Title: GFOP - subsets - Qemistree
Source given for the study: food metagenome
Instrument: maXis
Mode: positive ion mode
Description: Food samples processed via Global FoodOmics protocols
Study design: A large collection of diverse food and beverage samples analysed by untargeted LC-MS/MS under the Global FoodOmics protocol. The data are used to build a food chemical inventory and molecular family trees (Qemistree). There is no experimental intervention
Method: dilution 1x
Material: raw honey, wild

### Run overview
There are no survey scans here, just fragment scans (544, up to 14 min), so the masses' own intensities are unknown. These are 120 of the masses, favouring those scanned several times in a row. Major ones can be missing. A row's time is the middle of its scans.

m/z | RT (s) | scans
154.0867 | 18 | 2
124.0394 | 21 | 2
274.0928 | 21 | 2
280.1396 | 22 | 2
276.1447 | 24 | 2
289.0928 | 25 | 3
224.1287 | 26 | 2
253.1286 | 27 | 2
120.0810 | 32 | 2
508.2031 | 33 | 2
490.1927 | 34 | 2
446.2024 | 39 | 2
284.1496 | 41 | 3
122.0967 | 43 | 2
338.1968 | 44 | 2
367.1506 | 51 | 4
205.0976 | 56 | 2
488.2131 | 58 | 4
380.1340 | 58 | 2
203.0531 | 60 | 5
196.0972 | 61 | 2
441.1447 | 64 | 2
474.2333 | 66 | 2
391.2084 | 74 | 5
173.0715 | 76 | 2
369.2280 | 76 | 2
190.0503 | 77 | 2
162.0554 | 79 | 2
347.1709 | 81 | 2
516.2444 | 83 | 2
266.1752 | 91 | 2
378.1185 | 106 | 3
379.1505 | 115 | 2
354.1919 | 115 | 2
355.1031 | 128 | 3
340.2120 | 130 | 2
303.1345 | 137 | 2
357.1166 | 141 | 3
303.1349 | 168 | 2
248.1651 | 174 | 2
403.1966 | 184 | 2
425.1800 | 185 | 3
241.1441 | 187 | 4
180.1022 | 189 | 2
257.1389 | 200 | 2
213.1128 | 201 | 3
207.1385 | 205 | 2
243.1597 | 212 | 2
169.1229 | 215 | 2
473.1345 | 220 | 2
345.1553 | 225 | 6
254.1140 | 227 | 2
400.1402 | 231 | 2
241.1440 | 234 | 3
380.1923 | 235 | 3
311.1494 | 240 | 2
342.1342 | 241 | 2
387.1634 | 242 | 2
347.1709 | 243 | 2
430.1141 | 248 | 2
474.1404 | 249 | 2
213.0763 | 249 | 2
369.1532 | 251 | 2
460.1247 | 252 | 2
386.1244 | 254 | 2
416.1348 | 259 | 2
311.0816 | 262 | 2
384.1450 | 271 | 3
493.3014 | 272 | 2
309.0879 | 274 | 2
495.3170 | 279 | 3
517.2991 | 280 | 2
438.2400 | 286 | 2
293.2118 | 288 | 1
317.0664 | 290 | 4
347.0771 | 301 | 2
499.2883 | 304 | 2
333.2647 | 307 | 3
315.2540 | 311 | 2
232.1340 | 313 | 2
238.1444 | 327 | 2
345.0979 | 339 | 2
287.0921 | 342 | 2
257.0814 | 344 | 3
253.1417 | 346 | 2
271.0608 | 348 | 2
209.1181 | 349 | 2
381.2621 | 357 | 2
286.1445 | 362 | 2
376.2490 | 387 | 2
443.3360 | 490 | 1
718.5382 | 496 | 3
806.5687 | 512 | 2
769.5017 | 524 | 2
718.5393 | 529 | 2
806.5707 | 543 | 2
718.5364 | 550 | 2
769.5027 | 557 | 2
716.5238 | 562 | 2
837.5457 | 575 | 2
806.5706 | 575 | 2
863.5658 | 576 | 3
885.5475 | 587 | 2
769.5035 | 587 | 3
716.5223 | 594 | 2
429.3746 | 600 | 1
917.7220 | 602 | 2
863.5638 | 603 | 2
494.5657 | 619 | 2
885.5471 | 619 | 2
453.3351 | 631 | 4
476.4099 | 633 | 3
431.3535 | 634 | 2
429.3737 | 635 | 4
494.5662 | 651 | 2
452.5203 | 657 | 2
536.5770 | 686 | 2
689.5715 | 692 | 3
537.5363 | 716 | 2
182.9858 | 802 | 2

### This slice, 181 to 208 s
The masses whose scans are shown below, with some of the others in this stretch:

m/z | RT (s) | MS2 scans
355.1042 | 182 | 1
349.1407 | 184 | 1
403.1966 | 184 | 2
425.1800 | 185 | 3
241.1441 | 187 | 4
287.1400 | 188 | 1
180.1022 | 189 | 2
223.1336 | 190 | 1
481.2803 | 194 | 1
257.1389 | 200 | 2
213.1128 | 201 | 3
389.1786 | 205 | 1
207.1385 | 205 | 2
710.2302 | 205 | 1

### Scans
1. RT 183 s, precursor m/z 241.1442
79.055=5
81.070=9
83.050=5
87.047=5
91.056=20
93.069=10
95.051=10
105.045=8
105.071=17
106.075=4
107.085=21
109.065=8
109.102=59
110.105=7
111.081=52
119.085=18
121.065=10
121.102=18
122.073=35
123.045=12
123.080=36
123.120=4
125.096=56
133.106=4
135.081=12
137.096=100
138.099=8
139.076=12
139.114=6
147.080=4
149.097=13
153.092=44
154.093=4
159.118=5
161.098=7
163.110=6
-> C13H21O4+; most likely C13H20O4 as [M+H]+. No structure assigned. Estimated probability 0.97.
Annotated peaks:
- 153.092: C9H13O2+ loss of C4H8O2
- 149.097: C10H13O+ loss of C3H8O3
- 147.080: C10H11O+
- 139.076: C8H11O2+
- 137.096: C9H13O+
- 135.081: C9H11O+
- 125.096: C8H13O+
- 123.080: C8H11O+
- 122.073: C8H10O+•
- 121.102: C9H13+
- 121.065: C8H9O+
- 119.085: C9H11+
- 111.081: C7H11O+
- 109.102: C8H13+
- 109.065: C7H9O+
- 105.071: C8H9+
- 83.050: C5H7O+
- 81.070: C6H9+
- 79.055: C6H7+

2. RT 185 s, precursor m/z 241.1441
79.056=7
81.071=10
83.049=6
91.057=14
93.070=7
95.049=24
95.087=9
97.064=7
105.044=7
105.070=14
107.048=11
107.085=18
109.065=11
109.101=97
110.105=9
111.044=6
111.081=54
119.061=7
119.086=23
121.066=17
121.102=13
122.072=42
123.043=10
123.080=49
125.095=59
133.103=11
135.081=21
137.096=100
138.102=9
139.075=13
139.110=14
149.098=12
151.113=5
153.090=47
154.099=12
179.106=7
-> C13H21O4+; most likely C13H20O4 as [M+H]+. No structure assigned. Estimated probability 0.82.
Annotated peaks:
- 153.090: C9H13O2+ loss of C4H8O2
- 151.113: C10H15O+ loss of C3H6O3
- 139.075: C8H11O2+
- 137.096: C9H13O+
- 135.081: C9H11O+
- 123.080: C8H11O+
- 122.072: C8H10O+•
- 121.102: C9H13+
- 119.086: C9H11+
- 111.081: C7H11O+
- 111.044: C6H7O2+
- 109.101: C8H13+
- 109.065: C7H9O+
- 107.085: C8H11+
- 105.070: C8H9+
- 97.064: C6H9O+
- 95.049: C6H7O+
- 93.070: C7H9+
- 83.049: C5H7O+

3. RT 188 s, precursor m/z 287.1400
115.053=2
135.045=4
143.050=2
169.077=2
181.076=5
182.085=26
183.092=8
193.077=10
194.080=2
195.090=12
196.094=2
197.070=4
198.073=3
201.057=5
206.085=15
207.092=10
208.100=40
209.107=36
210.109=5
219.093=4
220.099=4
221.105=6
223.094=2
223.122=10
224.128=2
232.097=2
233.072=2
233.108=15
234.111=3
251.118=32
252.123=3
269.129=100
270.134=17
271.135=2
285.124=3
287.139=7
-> C16H19N2O3+; most likely C16H18N2O3 as [M+H]+. No structure assigned. Estimated probability 1.00. Class: Harmala alkaloids.
Chance of each structure for C16H18N2O3 [M+H]+:
- 5-(9H-pyrido[3,4-b]indol-1-yl)pentane-1,2,5-triol, OCC(O)CCC(O)c1nccc2c1[nH]c1ccccc12 (in silico) (7%)
- CC(C(O)CO)C(O)c1nccc2c1[nH]c1ccccc12 (in silico) (5%)
- OCC(O)C(O)CCc1nccc2c1[nH]c1ccccc12 (in silico) (3%)
- something else (85%)
Annotated peaks:
- 287.139: precursor
- 269.129: C16H17N2O2+ loss of H2O
- 251.118: C16H15N2O+ loss of 2 H2O
- 233.108: C16H13N2+ loss of 3 H2O
- 223.122: C15H15N2+ loss of CH2O2 + H2O
- 219.093: C15H11N2+
- 208.100: C14H12N2+•
- 207.092: C14H11N2+
- 206.085: C14H10N2+•
- 193.077: C13H9N2+
- 183.092: C12H11N2+
- 182.085: C12H10N2+•
- 181.076: C12H9N2+
- 135.045: C8H7O2+

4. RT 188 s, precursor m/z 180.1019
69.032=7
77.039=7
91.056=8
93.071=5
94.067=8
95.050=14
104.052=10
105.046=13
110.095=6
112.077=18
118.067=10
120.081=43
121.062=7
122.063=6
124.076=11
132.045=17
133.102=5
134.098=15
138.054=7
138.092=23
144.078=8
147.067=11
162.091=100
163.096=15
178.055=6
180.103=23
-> C10H14NO2+; most likely C10H13NO2 as [M+H]+. No structure assigned. Estimated probability 0.92.
Annotated peaks:
- 180.103: precursor
- 162.091: C10H12NO+ loss of H2O
- 138.092: C8H12NO+ loss of C2H2O
- 138.054: C7H8NO2+ loss of C3H6
- 132.045: C8H6NO+
- 124.076: C7H10NO+ loss of C3H4O
- 120.081: C8H10N+ loss of C2H4O2
- 112.077: C6H10NO+ loss of C4H4O
- 95.050: C6H7O+ loss of C4H7NO
- 93.071: C7H9+ loss of C3H5NO2
- 77.039: C6H5+

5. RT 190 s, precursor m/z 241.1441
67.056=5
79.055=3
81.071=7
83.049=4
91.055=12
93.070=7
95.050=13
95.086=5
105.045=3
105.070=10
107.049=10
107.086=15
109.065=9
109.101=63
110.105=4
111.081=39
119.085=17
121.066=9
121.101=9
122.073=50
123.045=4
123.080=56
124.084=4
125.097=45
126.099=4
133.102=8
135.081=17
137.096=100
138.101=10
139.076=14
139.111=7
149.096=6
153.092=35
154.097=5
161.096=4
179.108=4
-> C13H21O4+; most likely C13H20O4 as [M+H]+. No structure assigned. Estimated probability 0.98.
Annotated peaks:
- 179.108: C11H15O2+ loss of C2H6O2
- 161.096: C11H13O+
- 153.092: C9H13O2+ loss of C4H8O2
- 149.096: C10H13O+ loss of C3H8O3
- 139.076: C8H11O2+
- 137.096: C9H13O+
- 135.081: C9H11O+
- 133.102: C10H13+
- 125.097: C8H13O+
- 123.080: C8H11O+
- 122.073: C8H10O+•
- 121.101: C9H13+
- 121.066: C8H9O+
- 119.085: C9H11+
- 111.081: C7H11O+
- 109.101: C8H13+
- 109.065: C7H9O+
- 107.086: C8H11+
- 107.049: C7H7O+
- 105.070: C8H9+
- 95.086: C7H11+
- 95.050: C6H7O+
- 93.070: C7H9+
- 91.055: C7H7+
- 81.071: C6H9+

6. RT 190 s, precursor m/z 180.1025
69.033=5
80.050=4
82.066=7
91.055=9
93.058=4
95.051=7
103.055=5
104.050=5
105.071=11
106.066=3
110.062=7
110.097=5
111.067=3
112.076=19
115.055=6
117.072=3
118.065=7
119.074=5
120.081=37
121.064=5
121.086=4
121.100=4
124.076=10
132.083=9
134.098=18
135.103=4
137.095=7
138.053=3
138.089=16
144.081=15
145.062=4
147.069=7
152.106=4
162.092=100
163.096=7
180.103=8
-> C10H14NO2+; most likely C10H13NO2 as [M+H]+. No structure assigned. Estimated probability 0.95.
Annotated peaks:
- 180.103: precursor
- 162.092: C10H12NO+ loss of H2O
- 144.081: C10H10N+ loss of 2 H2O
- 134.098: C9H12N+ loss of CH2O2
- 124.076: C7H10NO+ loss of C3H4O
- 121.064: C8H9O+ loss of C2H5NO
- 120.081: C8H10N+ loss of C2H4O2
- 118.065: C8H8N+ loss of C2H6O2
- 115.055: C9H7+
- 112.076: C6H10NO+ loss of C4H4O
- 110.097: C7H12N+ loss of C3H2O2
- 104.050: C7H6N+ loss of C3H8O2
- 103.055: C8H7+ loss of C2H7NO2
- 91.055: C7H7+ loss of C3H7NO2
- 82.066: C5H8N+ loss of C5H6O2

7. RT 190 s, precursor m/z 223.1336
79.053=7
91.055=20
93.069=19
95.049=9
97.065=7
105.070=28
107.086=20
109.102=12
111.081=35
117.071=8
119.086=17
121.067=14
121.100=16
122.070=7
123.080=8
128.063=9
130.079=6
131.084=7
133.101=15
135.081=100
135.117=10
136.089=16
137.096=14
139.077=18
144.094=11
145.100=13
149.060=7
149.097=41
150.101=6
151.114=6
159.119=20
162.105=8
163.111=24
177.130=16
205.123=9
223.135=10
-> Appears at about the same time as scan 1, and the two masses fit one molecule, C13H20O4, as [M+H]+ there and [M+H-H2O]+ here. The ion is then C13H19O3+.
Annotated peaks:
- 223.135: precursor
- 205.123: C13H17O2+ loss of H2O
- 163.111: C11H15O+ loss of C2H4O2
- 149.097: C10H13O+ loss of C3H6O2
- 149.060: C9H9O2+ loss of C4H10O
- 144.094: C11H12+•
- 139.077: C8H11O2+ loss of C5H8O
- 137.096: C9H13O+ loss of C4H6O2
- 136.089: C9H12O+•
- 135.117: C10H15+ loss of C3H4O3
- 135.081: C9H11O+ loss of C4H8O2
- 133.101: C10H13+ loss of C3H6O3
- 123.080: C8H11O+
- 121.100: C9H13+
- 119.086: C9H11+
- 117.071: C9H9+
- 111.081: C7H11O+
- 109.102: C8H13+
- 107.086: C8H11+
- 105.070: C8H9+
- 97.065: C6H9O+
- 95.049: C6H7O+
- 91.055: C7H7+
- 79.053: C6H7+

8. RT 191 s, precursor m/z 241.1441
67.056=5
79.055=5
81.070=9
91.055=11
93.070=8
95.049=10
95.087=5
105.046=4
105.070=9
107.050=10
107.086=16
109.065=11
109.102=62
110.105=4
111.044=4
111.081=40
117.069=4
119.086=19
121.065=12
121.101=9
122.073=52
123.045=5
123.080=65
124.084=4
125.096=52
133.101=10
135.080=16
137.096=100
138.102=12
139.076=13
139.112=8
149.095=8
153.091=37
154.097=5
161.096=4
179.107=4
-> C13H21O4+; most likely C13H20O4 as [M+H]+. No structure assigned. Estimated probability 0.98.
Annotated peaks:
- 179.107: C11H15O2+ loss of C2H6O2
- 161.096: C11H13O+
- 153.091: C9H13O2+ loss of C4H8O2
- 139.112: C9H15O+
- 139.076: C8H11O2+
- 137.096: C9H13O+
- 135.080: C9H11O+
- 133.101: C10H13+
- 125.096: C8H13O+
- 123.080: C8H11O+
- 123.045: C7H7O2+
- 122.073: C8H10O+•
- 121.101: C9H13+
- 121.065: C8H9O+
- 119.086: C9H11+
- 111.081: C7H11O+
- 109.102: C8H13+
- 109.065: C7H9O+
- 107.086: C8H11+
- 107.050: C7H7O+
- 105.070: C8H9+
- 95.087: C7H11+
- 95.049: C6H7O+
- 93.070: C7H9+
- 91.055: C7H7+
- 81.070: C6H9+
- 79.055: C6H7+

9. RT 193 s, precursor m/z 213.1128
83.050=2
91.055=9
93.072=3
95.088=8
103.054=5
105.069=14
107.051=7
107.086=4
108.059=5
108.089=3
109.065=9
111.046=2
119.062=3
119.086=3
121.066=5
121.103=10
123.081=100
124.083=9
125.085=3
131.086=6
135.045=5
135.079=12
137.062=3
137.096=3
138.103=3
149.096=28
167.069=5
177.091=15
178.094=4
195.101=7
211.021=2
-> C11H17O4+; most likely C11H16O4 as [M+H]+. No structure assigned. Estimated probability 0.90.
Annotated peaks:
- 195.101: C11H15O3+ loss of H2O
- 177.091: C11H13O2+ loss of 2 H2O
- 149.096: C10H13O+ loss of CH2O2 + H2O
- 135.045: C8H7O2+
- 131.086: C10H11+
- 123.081: C8H11O+ loss of C3H6O3
- 109.065: C7H9O+
- 107.086: C8H11+
- 103.054: C8H7+
- 91.055: C7H7+

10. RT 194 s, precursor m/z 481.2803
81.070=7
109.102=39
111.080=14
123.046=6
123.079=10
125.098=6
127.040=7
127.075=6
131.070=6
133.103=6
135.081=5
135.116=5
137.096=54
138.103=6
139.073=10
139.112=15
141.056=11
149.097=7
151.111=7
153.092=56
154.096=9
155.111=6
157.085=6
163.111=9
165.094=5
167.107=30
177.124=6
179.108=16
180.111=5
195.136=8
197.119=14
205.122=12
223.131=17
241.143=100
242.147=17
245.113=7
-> Possibly a dimer of the ion at 241.143. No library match. No formula scored well. Fragments with one fitting formula: 139.112 C9H15O+, 138.103 C7H12N3+, 137.096 C9H13O+, 135.081 C9H11O+, 131.070 C6H11O3+, 127.075 C7H11O2+, 81.070 C6H9+.

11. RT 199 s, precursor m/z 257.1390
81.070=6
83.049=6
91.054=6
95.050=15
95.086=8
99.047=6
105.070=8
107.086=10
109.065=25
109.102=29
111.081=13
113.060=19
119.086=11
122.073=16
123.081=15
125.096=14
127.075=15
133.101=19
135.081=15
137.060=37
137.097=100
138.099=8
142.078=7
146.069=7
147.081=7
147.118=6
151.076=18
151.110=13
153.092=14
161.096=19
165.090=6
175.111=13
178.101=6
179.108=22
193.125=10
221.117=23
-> C13H21O5+; most likely C13H20O5 as [M+H]+. No structure assigned. Estimated probability 0.79.
Annotated peaks:
- 221.117: C13H17O3+ loss of 2 H2O
- 179.108: C11H15O2+ loss of C2H6O3
- 161.096: C11H13O+
- 153.092: C9H13O2+
- 151.076: C9H11O2+
- 147.118: C11H15+
- 147.081: C10H11O+
- 137.097: C9H13O+
- 137.060: C8H9O2+
- 135.081: C9H11O+
- 133.101: C10H13+
- 127.075: C7H11O2+
- 125.096: C8H13O+
- 123.081: C8H11O+
- 122.073: C8H10O+•
- 119.086: C9H11+
- 113.060: C6H9O2+
- 111.081: C7H11O+
- 109.102: C8H13+
- 109.065: C7H9O+
- 107.086: C8H11+
- 105.070: C8H9+
- 95.086: C7H11+
- 95.050: C6H7O+
- 91.054: C7H7+
- 83.049: C5H7O+
- 81.070: C6H9+

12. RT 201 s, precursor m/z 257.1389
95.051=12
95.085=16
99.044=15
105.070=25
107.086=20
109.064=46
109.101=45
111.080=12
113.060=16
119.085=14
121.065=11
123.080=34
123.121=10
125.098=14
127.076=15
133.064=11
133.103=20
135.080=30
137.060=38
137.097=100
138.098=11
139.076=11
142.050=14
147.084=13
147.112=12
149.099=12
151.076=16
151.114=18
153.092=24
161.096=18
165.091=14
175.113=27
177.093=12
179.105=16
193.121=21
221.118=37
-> C13H21O5+; most likely C13H20O5 as [M+H]+. No structure assigned. Estimated probability 0.79.
Annotated peaks:
- 221.118: C13H17O3+ loss of 2 H2O
- 175.113: C12H15O+
- 165.091: C10H13O2+ loss of C3H8O3
- 161.096: C11H13O+
- 153.092: C9H13O2+
- 151.076: C9H11O2+
- 139.076: C8H11O2+
- 137.097: C9H13O+
- 137.060: C8H9O2+
- 127.076: C7H11O2+
- 123.080: C8H11O+
- 121.065: C8H9O+
- 119.085: C9H11+
- 113.060: C6H9O2+
- 111.080: C7H11O+
- 109.101: C8H13+
- 107.086: C8H11+
- 105.070: C8H9+
- 99.044: C5H7O2+
- 95.085: C7H11+

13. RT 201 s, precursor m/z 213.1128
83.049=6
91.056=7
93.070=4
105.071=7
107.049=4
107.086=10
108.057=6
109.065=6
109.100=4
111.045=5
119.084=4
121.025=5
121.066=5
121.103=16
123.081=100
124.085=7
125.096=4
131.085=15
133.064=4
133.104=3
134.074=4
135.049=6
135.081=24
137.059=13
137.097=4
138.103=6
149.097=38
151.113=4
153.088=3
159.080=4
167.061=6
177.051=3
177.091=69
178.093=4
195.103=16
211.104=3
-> C11H17O4+; most likely C11H16O4 as [M+H]+. No structure assigned. Estimated probability 0.90.
Annotated peaks:
- 177.091: C11H13O2+ loss of 2 H2O
- 159.080: C11H11O+ loss of 3 H2O
- 149.097: C10H13O+ loss of CH2O2 + H2O
- 137.097: C9H13O+ loss of C2H4O3
- 137.059: C8H9O2+ loss of C3H8O2
- 135.081: C9H11O+ loss of C2H6O3
- 131.085: C10H11+
- 125.096: C8H13O+ loss of C3H4O3
- 123.081: C8H11O+ loss of C3H6O3
- 121.066: C8H9O+ loss of C3H8O3
- 111.045: C6H7O2+
- 109.065: C7H9O+
- 107.086: C8H11+
- 107.049: C7H7O+
- 105.071: C8H9+
- 93.070: C7H9+
- 83.049: C5H7O+

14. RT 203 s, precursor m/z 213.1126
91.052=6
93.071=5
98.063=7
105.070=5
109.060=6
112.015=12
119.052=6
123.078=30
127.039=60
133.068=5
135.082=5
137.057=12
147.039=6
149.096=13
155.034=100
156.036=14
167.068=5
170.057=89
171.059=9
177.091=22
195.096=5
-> Best ion formula, uncertain: C11H17O4+. Estimated probability 0.87.
Chance of each structure for C11H16O4 [M+H]+:
- Felinone A, CC1CC2=C(CO1)C(=O)C(C)(O)C(O)C2 (13%)
- something else (87%)
Annotated peaks:
- 177.091: C11H13O2+ loss of 2 H2O
- 170.057: C8H10O4+•
- 155.034: C7H7O4+ loss of C4H10
- 149.096: C10H13O+ loss of CH2O2 + H2O
- 127.039: C6H7O3+ loss of C5H10O
- 112.015: C5H4O3+•
- 105.070: C8H9+
- 93.071: C7H9+

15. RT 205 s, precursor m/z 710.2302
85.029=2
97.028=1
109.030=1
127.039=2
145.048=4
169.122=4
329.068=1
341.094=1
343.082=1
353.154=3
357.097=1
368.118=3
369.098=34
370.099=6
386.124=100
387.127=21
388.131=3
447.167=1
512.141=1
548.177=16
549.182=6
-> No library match. No formula scored well. Losses from the precursor: C6H10O5 to 548.177, C12H20O10 to 386.124.

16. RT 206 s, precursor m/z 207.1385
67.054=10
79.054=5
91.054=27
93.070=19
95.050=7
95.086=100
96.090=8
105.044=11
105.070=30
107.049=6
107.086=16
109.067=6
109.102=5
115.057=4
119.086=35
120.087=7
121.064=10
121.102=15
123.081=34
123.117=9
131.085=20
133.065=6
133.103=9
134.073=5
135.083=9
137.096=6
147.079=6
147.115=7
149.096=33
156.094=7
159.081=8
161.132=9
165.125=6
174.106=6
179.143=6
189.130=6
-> C13H19O2+; most likely C13H18O2 as [M+H]+. No structure assigned. Estimated probability 0.81.
Chance of each structure for C13H18O2 [M+H]+:
- 4-Oxo-b-ionone, CC(=O)C=CC1=C(C)C(=O)CCC1(C)C (6%)
- 3,5,5-trimethyl-4-[(E)-3-oxobut-1-enyl]cyclohex-3-en-1-one, CC(=O)C=CC1=C(C)CC(=O)CC1(C)C (4%)
- something else (90%)
Annotated peaks:
- 179.143: C12H19O+ loss of CO
- 161.132: C12H17+ loss of CH2O2
- 159.081: C11H11O+
- 149.096: C10H13O+ loss of C3H6O
- 137.096: C9H13O+ loss of C4H6O
- 133.065: C9H9O+ loss of C4H10O
- 131.085: C10H11+ loss of C3H8O2
- 123.117: C9H15+ loss of C4H4O2
- 123.081: C8H11O+ loss of C5H8O
- 121.102: C9H13+ loss of C4H6O2
- 121.064: C8H9O+ loss of C5H10O
- 119.086: C9H11+ loss of C4H8O2
- 109.102: C8H13+ loss of C5H6O2
- 107.086: C8H11+
- 107.049: C7H7O+
- 105.070: C8H9+
- 95.086: C7H11+
- 95.050: C6H7O+
- 93.070: C7H9+
- 91.054: C7H7+
- 79.054: C6H7+
- 67.054: C5H7+

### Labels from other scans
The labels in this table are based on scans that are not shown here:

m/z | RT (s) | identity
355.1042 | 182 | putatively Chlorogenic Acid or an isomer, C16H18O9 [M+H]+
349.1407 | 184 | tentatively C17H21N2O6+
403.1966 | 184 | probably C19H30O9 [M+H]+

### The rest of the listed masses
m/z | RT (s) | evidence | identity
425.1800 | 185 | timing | probably [M+Na]+ of the molecule that gives 403.1966 (C19H30O9)
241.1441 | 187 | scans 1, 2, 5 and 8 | probably C13H20O4 [M+H]+
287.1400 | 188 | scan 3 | probably C16H18N2O3 [M+H]+
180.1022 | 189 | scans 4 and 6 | probably C10H13NO2 [M+H]+
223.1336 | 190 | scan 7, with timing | probably [M+H-H2O]+ of the molecule that gives 241.1441 (C13H20O4)
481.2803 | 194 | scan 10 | unknown
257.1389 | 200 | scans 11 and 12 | probably C13H20O5 [M+H]+
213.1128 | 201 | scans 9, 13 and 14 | probably C11H16O4 [M+H]+
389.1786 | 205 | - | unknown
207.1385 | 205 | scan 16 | probably C13H18O2 [M+H]+
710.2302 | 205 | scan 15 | unknown

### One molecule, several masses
- At 184 s, 2 masses probably come from one molecule, C19H30O9: 403.1966 [M+H]+ and 425.1800 [M+Na]+.
- At 187 s, 2 masses probably come from one molecule, C13H20O4: 241.1441 [M+H]+ and 223.1336 [M+H-H2O]+.